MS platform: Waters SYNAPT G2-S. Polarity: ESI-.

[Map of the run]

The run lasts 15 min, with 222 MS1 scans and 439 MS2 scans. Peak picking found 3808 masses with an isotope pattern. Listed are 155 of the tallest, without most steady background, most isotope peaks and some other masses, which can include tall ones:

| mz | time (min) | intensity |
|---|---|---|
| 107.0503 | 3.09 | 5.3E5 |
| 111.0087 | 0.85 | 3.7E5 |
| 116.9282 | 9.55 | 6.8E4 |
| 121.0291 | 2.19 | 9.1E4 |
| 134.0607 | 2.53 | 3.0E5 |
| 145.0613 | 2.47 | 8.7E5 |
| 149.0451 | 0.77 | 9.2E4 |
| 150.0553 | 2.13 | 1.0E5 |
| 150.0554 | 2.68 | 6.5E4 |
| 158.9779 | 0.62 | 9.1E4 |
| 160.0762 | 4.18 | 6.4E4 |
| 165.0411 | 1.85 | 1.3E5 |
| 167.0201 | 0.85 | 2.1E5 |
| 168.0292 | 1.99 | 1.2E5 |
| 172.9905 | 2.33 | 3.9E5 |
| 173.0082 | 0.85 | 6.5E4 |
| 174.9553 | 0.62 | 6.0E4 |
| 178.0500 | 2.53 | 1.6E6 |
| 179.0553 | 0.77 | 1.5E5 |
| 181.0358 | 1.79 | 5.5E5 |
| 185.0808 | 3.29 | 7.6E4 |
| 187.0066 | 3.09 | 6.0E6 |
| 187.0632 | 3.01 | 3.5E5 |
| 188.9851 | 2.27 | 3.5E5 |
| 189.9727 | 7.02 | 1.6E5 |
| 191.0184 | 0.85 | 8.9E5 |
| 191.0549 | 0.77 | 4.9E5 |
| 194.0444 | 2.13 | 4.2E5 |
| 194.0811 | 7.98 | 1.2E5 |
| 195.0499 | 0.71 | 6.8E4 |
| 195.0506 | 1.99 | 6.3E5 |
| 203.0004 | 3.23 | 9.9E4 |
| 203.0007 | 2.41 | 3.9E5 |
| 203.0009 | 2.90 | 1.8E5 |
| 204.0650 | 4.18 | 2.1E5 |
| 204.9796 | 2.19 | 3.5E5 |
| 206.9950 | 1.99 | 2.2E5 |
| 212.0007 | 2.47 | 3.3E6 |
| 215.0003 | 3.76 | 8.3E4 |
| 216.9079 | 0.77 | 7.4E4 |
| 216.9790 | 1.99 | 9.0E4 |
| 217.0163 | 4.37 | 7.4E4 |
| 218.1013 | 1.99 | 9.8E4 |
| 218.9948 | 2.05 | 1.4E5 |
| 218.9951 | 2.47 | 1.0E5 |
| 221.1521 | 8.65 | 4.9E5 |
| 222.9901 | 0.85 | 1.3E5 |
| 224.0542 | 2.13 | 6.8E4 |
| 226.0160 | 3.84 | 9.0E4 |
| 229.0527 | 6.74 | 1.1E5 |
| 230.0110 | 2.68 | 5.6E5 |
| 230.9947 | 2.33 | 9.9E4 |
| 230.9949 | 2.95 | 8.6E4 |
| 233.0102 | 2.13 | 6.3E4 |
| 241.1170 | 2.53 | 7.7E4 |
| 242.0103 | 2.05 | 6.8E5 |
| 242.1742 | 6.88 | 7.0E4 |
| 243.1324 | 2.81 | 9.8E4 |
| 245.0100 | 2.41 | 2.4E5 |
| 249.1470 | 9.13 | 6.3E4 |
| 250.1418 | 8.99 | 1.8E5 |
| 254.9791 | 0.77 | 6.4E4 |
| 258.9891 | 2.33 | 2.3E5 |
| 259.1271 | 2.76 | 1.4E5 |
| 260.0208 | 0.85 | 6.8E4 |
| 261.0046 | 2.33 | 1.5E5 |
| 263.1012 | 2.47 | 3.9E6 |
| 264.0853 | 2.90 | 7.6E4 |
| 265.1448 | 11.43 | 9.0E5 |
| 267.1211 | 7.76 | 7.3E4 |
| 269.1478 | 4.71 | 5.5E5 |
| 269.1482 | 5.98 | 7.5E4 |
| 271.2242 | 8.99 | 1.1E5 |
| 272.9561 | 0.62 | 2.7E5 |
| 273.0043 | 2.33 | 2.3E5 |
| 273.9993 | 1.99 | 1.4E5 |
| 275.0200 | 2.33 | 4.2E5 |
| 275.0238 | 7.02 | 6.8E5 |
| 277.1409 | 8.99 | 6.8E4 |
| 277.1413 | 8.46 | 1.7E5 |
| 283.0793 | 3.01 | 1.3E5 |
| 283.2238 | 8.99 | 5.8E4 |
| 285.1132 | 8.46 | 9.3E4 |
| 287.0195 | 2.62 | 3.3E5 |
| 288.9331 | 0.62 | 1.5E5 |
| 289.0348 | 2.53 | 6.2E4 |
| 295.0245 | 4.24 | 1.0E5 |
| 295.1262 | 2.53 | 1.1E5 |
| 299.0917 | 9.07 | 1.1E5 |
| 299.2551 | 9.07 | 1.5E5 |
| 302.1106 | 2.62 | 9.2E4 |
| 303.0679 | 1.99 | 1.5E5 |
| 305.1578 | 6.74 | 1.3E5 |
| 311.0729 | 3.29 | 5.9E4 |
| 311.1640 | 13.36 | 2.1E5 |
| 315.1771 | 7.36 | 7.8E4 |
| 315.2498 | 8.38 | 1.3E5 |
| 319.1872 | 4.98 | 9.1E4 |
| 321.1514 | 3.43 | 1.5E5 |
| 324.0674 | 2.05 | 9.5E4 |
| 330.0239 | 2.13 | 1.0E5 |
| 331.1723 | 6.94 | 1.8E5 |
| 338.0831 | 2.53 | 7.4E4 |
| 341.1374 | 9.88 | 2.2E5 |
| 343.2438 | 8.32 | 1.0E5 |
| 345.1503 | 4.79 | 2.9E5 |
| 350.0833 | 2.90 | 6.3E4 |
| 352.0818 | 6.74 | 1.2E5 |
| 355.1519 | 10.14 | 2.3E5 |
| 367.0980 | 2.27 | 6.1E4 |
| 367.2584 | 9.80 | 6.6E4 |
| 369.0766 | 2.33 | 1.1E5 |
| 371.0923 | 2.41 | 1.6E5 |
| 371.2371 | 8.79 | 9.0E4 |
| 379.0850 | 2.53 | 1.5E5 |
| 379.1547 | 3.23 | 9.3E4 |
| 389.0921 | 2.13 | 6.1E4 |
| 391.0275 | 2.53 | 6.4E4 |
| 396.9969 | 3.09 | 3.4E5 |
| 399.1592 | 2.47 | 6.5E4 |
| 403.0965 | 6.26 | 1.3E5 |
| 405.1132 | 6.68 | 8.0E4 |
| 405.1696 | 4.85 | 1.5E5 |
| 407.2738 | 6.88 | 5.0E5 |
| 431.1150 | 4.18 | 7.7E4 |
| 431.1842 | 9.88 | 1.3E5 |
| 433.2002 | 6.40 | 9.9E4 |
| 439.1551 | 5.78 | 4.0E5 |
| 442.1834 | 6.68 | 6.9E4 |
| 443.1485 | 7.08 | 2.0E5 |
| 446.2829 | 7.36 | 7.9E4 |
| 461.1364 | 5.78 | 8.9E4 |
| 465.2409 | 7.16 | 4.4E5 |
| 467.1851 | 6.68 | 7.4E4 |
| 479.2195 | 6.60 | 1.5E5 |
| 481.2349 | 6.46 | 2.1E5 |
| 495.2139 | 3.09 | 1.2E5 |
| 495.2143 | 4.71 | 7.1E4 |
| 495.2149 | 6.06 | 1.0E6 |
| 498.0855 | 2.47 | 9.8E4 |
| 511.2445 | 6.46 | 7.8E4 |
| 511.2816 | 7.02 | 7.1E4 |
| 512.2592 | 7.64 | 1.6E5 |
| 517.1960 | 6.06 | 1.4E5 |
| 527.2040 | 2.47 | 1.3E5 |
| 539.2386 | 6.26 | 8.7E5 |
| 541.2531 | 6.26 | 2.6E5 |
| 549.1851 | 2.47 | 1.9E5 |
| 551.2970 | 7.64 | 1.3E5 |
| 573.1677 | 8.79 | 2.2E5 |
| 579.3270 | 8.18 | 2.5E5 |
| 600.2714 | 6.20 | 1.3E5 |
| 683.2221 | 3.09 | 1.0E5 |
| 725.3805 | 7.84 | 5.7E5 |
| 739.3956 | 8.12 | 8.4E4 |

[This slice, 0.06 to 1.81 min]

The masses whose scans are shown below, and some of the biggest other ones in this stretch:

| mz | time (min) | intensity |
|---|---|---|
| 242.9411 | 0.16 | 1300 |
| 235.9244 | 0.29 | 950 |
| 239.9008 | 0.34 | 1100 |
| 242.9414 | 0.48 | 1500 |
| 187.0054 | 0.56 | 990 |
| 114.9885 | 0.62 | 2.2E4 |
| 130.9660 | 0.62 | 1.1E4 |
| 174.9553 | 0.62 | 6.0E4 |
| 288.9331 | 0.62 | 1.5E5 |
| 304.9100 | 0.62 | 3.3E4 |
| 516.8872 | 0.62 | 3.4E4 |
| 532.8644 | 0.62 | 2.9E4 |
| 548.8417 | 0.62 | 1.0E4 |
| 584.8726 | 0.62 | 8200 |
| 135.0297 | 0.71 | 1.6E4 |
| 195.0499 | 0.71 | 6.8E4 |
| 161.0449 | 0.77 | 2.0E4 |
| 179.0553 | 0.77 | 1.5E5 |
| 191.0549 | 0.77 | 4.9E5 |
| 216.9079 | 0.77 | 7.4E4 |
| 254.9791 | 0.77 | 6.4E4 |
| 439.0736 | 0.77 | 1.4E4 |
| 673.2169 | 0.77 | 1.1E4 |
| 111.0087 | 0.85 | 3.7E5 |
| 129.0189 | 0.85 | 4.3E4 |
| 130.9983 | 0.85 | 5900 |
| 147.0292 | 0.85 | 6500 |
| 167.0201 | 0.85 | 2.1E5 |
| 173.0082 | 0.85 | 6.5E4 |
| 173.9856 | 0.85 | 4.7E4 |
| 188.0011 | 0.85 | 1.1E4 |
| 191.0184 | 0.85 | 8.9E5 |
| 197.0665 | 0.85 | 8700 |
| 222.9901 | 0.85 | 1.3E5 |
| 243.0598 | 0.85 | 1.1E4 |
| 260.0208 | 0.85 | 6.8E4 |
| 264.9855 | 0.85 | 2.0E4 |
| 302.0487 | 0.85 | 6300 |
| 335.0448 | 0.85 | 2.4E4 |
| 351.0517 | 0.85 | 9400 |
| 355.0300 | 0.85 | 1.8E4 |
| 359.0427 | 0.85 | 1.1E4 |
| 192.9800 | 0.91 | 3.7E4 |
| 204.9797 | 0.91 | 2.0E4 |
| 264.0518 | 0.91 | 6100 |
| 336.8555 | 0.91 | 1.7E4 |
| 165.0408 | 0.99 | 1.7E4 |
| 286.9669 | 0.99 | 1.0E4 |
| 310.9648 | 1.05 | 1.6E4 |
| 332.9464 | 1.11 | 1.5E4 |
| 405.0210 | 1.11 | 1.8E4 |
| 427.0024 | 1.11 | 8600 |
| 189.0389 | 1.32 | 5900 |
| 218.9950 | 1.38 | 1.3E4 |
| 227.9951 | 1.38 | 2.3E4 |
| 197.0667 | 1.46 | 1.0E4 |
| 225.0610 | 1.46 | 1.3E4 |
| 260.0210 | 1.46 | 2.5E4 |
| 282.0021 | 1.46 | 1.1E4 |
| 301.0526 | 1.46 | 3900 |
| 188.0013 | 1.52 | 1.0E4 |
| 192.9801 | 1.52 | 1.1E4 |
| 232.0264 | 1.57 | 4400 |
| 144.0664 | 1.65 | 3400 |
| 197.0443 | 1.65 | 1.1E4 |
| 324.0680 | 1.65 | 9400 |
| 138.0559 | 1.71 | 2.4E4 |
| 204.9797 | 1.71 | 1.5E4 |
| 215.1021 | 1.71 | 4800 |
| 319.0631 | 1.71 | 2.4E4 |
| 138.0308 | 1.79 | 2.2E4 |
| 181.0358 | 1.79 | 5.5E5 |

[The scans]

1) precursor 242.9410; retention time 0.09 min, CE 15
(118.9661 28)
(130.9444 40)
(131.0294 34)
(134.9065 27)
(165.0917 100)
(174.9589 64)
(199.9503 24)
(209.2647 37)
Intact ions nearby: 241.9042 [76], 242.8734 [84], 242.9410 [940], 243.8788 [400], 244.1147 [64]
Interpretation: Reads as inorganic or metal-containing ion. A better scan would help confirm this.

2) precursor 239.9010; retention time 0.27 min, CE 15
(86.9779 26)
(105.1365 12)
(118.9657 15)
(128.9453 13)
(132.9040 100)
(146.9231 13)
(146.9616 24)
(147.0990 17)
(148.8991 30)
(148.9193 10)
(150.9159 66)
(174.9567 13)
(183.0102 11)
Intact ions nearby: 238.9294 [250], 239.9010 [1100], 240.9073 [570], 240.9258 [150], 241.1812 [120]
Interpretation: Reads as inorganic or metal-containing ion. A better scan would help confirm this.

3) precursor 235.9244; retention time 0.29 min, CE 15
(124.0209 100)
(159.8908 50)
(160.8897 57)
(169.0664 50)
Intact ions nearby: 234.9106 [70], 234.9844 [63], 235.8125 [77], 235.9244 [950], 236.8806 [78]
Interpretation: Reads as inorganic or metal-containing ion. A better scan would help confirm this.

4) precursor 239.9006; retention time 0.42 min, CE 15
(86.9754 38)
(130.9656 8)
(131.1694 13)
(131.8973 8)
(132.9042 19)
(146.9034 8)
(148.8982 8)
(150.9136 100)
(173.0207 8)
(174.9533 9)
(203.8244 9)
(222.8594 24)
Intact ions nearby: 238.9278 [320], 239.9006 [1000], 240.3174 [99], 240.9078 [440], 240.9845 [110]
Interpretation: Reads as inorganic or metal-containing ion. A better scan would help confirm this.

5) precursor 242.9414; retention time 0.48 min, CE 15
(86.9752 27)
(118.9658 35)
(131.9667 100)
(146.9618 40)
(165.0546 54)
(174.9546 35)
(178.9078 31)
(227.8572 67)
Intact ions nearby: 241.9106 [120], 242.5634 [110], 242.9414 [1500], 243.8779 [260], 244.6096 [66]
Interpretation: Reads as inorganic or metal-containing ion. A better scan would help confirm this.

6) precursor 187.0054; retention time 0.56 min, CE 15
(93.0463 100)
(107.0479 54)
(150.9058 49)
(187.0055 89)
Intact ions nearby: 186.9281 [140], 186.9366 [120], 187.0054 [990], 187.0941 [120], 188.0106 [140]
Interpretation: The ion is C7H7O4S-. A better scan would help confirm this. Some main peaks are unassigned, so the spectrum may be mixed. The spectrum may be mixed.

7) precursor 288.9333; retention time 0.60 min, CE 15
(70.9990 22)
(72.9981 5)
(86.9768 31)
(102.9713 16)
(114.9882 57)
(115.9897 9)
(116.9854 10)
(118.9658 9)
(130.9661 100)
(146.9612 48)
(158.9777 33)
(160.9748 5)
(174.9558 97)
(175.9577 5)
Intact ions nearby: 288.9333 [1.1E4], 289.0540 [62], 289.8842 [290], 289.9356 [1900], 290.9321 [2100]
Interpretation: Reads as inorganic or metal-containing ion.

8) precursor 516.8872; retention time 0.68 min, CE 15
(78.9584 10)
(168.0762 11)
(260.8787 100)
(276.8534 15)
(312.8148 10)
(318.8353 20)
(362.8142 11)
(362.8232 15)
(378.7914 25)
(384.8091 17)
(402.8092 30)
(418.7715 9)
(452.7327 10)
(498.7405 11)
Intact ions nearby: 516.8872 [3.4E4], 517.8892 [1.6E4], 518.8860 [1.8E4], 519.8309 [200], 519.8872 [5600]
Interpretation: No formula scored well. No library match.

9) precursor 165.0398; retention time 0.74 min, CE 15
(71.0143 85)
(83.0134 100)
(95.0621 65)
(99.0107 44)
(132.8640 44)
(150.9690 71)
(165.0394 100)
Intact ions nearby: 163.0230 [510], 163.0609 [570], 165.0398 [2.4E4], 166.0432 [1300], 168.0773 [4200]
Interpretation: Tentative composition C5H9O6-.

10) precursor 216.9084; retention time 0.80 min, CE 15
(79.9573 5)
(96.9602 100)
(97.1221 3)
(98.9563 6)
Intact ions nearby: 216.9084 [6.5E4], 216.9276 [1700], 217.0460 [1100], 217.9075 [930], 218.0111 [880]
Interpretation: Reads as inorganic or metal-containing ion. A better scan would help confirm this.

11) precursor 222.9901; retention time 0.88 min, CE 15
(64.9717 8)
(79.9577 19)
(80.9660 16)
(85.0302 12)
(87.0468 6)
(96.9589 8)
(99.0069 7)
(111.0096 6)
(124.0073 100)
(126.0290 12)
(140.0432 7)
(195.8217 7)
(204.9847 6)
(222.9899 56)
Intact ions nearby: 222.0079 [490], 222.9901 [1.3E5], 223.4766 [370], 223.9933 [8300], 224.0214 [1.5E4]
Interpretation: The ion is C6H7O7S-. A better scan would help confirm this. Some main peaks are unassigned, so the spectrum may be mixed.

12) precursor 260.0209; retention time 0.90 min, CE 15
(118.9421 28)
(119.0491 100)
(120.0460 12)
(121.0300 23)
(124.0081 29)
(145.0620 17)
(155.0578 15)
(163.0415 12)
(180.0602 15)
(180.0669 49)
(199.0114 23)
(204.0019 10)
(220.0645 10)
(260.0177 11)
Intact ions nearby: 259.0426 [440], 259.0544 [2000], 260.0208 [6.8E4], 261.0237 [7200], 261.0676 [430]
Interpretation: Tentatively tyrosine O-sulfate, NC(Cc1ccc(OS(=O)(=O)O)cc1)C(=O)O (C9H11NO6S, [M-H]-). Class: Carboxylic acids and derivatives. A better scan would help confirm this.
Fragment ions: m/z 180.0669 C9H10NO3- | m/z 163.0415 C9H7O3- | m/z 124.0081 C2H6NO3S- | m/z 121.0300 C7H5O2- | m/z 120.0460 C7H6NO- | m/z 119.0491 C8H7O-
Structure candidates for C9H11NO6S [M-H]-, most likely first: 0.69 tyrosine O-sulfate, NC(Cc1ccc(OS(=O)(=O)O)cc1)C(=O)O | 0.31 not listed

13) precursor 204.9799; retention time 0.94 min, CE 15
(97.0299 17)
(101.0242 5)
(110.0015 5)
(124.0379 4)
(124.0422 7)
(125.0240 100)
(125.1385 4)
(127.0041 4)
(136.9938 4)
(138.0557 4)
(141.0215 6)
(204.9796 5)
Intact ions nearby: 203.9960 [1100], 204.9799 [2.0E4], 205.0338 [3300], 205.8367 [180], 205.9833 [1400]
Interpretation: Tentative composition C6H5O6S-. A better scan would help confirm this.
Fragment ions: m/z 204.9796 precursor | m/z 125.0240 C6H5O3- | m/z 101.0242 C4H5O3- | m/z 97.0299 C5H5O2-
Structure candidates for C6H6O6S [M-H]-, most likely first: 0.07 4-hydroxycatechol sulfate, O=S(=O)(O)Oc1cc(O)ccc1O | 0.05 Pyrogallol-2-O-sulfate, O=S(=O)(O)Oc1c(O)cccc1O | 0.05 Pyrogallol-1-O-sulphate, O=S(=O)(O)Oc1cccc(O)c1O | 0.83 not listed

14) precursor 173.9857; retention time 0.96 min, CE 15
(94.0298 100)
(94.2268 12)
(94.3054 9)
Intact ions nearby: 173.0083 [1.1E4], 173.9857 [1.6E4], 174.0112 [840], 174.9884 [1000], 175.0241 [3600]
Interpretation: Ion C5H4NO4S-, likely [M-H]- of C5H5NO4S; structure open. A better scan would help confirm this.
Fragment ions: m/z 94.0298 C5H4NO-

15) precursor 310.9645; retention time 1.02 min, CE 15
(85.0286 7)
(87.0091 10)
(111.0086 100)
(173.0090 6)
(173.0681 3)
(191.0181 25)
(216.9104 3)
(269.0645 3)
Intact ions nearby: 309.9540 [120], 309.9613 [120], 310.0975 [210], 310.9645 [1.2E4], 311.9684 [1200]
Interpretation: Tentative formulas, best first: C7H7N2O8S2- 0.44. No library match.

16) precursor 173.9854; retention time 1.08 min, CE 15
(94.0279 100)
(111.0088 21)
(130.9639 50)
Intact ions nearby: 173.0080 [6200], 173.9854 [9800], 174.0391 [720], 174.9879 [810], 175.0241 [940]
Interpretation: The ion is C5H4NO4S-. A better scan would help confirm this. Some main peaks are unassigned, so the spectrum may be mixed.

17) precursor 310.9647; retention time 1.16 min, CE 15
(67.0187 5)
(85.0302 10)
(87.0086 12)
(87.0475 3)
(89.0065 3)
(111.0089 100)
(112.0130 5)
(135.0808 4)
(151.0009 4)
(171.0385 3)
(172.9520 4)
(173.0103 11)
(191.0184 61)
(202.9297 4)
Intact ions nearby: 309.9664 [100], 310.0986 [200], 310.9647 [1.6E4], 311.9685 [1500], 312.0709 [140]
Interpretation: Tentative formulas, best first: C7H7N2O8S2- 0.36. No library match.

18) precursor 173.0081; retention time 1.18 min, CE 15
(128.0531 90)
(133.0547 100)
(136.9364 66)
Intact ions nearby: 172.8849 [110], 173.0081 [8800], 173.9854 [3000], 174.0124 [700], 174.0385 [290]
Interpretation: Tentative composition C6H5O6-. A better scan would help confirm this. Some main peaks are unassigned, so the spectrum may be mixed.

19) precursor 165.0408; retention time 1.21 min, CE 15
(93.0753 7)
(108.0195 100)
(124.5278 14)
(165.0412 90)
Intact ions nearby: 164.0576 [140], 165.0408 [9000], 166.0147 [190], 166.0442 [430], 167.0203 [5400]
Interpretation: Ion C6H5N4O2-, likely [M-H]- of C6H6N4O2; structure open. A better scan would help confirm this.
Fragment ions: m/z 165.0412 precursor | m/z 108.0195 C4H2N3O-
Structure candidates for C6H6N4O2 [M-H]-, most likely first: 0.29 1-Methylxanthine, Cn1c(=O)[nH]c2nc[nH]c2c1=O | 0.07 1-methyl-7,9-dihydropurine-6,8-dione, Cn1cnc2[nH]c(=O)[nH]c2c1=O | 0.04 8-methyl-9-oxoguanine, Cc1nc2c(=O)[nH]c(N)nc2o1 | 0.60 not listed

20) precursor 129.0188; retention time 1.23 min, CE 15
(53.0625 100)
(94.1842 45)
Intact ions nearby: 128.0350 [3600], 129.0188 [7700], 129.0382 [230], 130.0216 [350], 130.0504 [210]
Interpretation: Tentative composition C5H5O4-. This ion alone may not settle the call. Some main peaks are unassigned, so the spectrum may be mixed.

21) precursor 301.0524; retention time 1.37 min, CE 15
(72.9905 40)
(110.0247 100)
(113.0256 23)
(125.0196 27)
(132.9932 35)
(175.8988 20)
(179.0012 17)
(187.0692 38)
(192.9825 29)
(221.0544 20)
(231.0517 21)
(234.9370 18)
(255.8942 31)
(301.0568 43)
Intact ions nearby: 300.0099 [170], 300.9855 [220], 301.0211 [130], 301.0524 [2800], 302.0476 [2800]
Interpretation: Losses from the precursor: C6H8O6 to 125.0196. No formula scored well. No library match.

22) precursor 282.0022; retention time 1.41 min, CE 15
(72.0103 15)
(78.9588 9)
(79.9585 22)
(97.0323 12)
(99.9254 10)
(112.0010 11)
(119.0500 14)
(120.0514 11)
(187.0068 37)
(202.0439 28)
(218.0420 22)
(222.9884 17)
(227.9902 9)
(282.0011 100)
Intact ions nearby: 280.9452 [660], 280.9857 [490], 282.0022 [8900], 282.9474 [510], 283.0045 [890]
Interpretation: No formula scored well. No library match.

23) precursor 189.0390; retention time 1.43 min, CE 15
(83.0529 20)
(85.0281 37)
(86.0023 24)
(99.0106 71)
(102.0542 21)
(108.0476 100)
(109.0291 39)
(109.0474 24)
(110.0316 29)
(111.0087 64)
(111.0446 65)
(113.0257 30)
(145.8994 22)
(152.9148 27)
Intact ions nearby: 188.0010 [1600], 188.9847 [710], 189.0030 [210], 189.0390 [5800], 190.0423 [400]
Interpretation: The ion is C7H9O6-. A better scan would help confirm this. Some main peaks are unassigned, so the spectrum may be mixed.

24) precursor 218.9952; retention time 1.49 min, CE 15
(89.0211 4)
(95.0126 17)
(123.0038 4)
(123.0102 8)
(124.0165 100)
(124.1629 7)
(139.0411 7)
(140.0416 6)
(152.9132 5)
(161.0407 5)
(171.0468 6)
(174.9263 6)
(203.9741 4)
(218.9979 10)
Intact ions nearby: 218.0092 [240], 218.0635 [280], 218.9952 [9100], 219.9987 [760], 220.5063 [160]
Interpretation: Ion C7H7O6S-, likely [M-H]- of C7H8O6S; structure open. Class: Organic sulfuric acids and derivatives. A better scan would help confirm this.
Fragment ions: m/z 218.9979 precursor | m/z 139.0411 C7H7O3- | m/z 95.0126 C5H3O2-
Structure candidates for C7H8O6S [M-H]-, most likely first: 0.08 Methylpyrogallol sulfate 1, COc1cccc(O)c1OS(=O)(=O)O | 0.06 Methylpyrogallol sulfate 2, COc1cccc(OS(=O)(=O)O)c1O | 0.03 2-methylpyrogallol sulfate, COc1c(O)cccc1OS(=O)(=O)O | 0.83 not listed

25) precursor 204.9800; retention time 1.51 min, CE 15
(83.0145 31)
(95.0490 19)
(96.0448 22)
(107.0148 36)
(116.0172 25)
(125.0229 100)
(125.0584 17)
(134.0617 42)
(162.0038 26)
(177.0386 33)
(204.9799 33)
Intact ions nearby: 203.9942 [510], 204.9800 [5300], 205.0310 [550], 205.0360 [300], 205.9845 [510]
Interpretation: The ion is C6H5O6S-. A better scan would help confirm this.

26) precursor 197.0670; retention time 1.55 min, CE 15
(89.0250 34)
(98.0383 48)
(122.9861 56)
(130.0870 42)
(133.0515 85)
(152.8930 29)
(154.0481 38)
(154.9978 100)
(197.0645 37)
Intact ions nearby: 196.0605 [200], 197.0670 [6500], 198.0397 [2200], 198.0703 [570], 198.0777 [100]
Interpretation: The ion is C7H9N4O3-. A better scan would help confirm this.

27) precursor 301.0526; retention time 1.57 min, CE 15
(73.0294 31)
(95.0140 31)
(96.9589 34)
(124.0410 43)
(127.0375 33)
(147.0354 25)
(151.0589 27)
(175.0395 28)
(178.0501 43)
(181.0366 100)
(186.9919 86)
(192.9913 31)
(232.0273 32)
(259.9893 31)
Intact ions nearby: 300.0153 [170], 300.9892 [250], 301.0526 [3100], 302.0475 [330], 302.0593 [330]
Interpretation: No formula scored well. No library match.

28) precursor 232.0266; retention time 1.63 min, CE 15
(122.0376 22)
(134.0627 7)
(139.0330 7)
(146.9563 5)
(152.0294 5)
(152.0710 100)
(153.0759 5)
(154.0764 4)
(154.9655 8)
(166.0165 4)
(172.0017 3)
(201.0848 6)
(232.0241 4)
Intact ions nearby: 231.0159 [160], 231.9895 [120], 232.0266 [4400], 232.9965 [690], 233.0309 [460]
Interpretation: Tentative composition C8H10NO5S-. A better scan would help confirm this.
Fragment ions: m/z 152.0710 C8H10NO2-
Structure candidates for C8H11NO5S [M-H]-, most likely first: 0.09 dopamine 4-O-sulfate, NCCc1ccc(OS(=O)(=O)O)c(O)c1 | 0.06 [3-(2-amino-1-hydroxyethyl)phenyl] hydrogen sulfate, NCC(O)c1cccc(OS(=O)(=O)O)c1 | 0.05 dopamine 3-O-sulfate, NCCc1ccc(O)c(OS(=O)(=O)O)c1 | 0.80 not listed

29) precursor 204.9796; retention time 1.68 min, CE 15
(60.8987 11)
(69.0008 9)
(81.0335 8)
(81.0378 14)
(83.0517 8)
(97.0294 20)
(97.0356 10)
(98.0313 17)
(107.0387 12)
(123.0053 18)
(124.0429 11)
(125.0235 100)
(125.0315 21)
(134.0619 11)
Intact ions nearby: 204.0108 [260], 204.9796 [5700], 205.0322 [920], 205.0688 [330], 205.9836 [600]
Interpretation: The ion is C6H5O6S-. A better scan would help confirm this. Some main peaks are unassigned, so the spectrum may be mixed.

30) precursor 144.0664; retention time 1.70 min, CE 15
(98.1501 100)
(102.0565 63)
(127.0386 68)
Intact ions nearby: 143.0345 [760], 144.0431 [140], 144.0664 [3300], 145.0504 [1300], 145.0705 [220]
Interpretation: The ion is C6H10NO3-. A better scan would help confirm this.

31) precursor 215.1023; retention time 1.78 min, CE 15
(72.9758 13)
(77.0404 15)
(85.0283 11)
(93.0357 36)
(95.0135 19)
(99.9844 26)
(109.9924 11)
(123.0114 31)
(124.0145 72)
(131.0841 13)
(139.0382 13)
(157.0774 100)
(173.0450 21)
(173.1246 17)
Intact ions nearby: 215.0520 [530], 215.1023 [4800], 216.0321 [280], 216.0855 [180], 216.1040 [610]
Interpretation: Tentative composition C9H15N2O4-. A better scan would help confirm this. Some main peaks are unassigned, so the spectrum may be mixed.

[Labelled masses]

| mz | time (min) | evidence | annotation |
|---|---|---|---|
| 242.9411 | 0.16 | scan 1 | probably an inorganic or metal-containing ion |
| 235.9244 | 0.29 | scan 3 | probably an inorganic or metal-containing ion |
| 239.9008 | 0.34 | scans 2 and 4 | probably an inorganic or metal-containing ion |
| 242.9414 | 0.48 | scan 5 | probably an inorganic or metal-containing ion |
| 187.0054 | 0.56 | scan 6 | probably C7H7O4S- (the spectrum may be mixed) |
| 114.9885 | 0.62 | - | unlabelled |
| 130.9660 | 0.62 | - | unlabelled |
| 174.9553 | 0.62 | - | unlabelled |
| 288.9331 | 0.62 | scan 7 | probably an inorganic or metal-containing ion |
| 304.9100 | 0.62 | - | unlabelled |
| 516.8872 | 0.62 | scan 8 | unlabelled |
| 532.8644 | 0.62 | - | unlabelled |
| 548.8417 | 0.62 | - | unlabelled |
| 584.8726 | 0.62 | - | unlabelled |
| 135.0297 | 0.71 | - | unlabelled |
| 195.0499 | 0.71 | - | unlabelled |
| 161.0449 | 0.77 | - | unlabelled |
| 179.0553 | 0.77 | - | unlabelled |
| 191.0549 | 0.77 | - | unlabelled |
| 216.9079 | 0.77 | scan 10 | probably an inorganic or metal-containing ion |
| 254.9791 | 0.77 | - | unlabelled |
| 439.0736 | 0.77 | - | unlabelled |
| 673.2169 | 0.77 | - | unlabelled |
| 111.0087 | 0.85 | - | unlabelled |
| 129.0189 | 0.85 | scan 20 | tentatively C5H5O4- (the spectrum may be mixed) |
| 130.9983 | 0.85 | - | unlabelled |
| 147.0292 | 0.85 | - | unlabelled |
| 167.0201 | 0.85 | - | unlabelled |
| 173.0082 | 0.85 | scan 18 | tentatively C6H5O6- (the spectrum may be mixed) |
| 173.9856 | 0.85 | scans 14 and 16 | probably C5H5NO4S [M-H]- |
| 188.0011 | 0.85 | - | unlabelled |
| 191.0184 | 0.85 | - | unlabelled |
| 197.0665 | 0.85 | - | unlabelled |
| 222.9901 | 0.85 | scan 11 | probably C6H7O7S- (the spectrum may be mixed) |
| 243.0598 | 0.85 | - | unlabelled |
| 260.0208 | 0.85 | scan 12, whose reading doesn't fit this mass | unlabelled |
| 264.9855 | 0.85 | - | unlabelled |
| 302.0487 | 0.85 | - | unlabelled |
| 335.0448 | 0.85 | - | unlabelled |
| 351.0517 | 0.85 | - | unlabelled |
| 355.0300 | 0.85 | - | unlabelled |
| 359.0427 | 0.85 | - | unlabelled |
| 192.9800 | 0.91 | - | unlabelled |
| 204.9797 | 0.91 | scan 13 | tentatively C6H5O6S- |
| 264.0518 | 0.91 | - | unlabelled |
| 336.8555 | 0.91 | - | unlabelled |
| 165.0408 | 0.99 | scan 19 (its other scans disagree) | probably C6H6N4O2 [M-H]- |
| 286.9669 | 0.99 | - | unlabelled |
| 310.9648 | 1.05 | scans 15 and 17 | unlabelled |
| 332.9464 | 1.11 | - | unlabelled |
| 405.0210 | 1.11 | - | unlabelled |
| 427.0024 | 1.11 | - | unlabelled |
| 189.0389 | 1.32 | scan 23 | probably C7H9O6- (the spectrum may be mixed) |
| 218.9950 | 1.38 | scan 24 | probably C7H8O6S [M-H]- |
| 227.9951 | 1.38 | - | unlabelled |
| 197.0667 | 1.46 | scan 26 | probably C7H9N4O3- |
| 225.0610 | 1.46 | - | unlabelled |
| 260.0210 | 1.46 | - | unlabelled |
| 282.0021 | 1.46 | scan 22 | unlabelled |
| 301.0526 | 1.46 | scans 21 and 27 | unlabelled |
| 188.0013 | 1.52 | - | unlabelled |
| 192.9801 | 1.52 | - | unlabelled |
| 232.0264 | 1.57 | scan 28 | tentatively C8H10NO5S- |
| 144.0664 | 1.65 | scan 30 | probably C6H10NO3- |
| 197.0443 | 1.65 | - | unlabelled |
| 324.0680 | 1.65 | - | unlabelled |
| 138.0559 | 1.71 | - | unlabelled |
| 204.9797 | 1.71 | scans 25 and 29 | probably C6H5O6S- |
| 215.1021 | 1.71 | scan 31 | tentatively C9H15N2O4- (the spectrum may be mixed) |
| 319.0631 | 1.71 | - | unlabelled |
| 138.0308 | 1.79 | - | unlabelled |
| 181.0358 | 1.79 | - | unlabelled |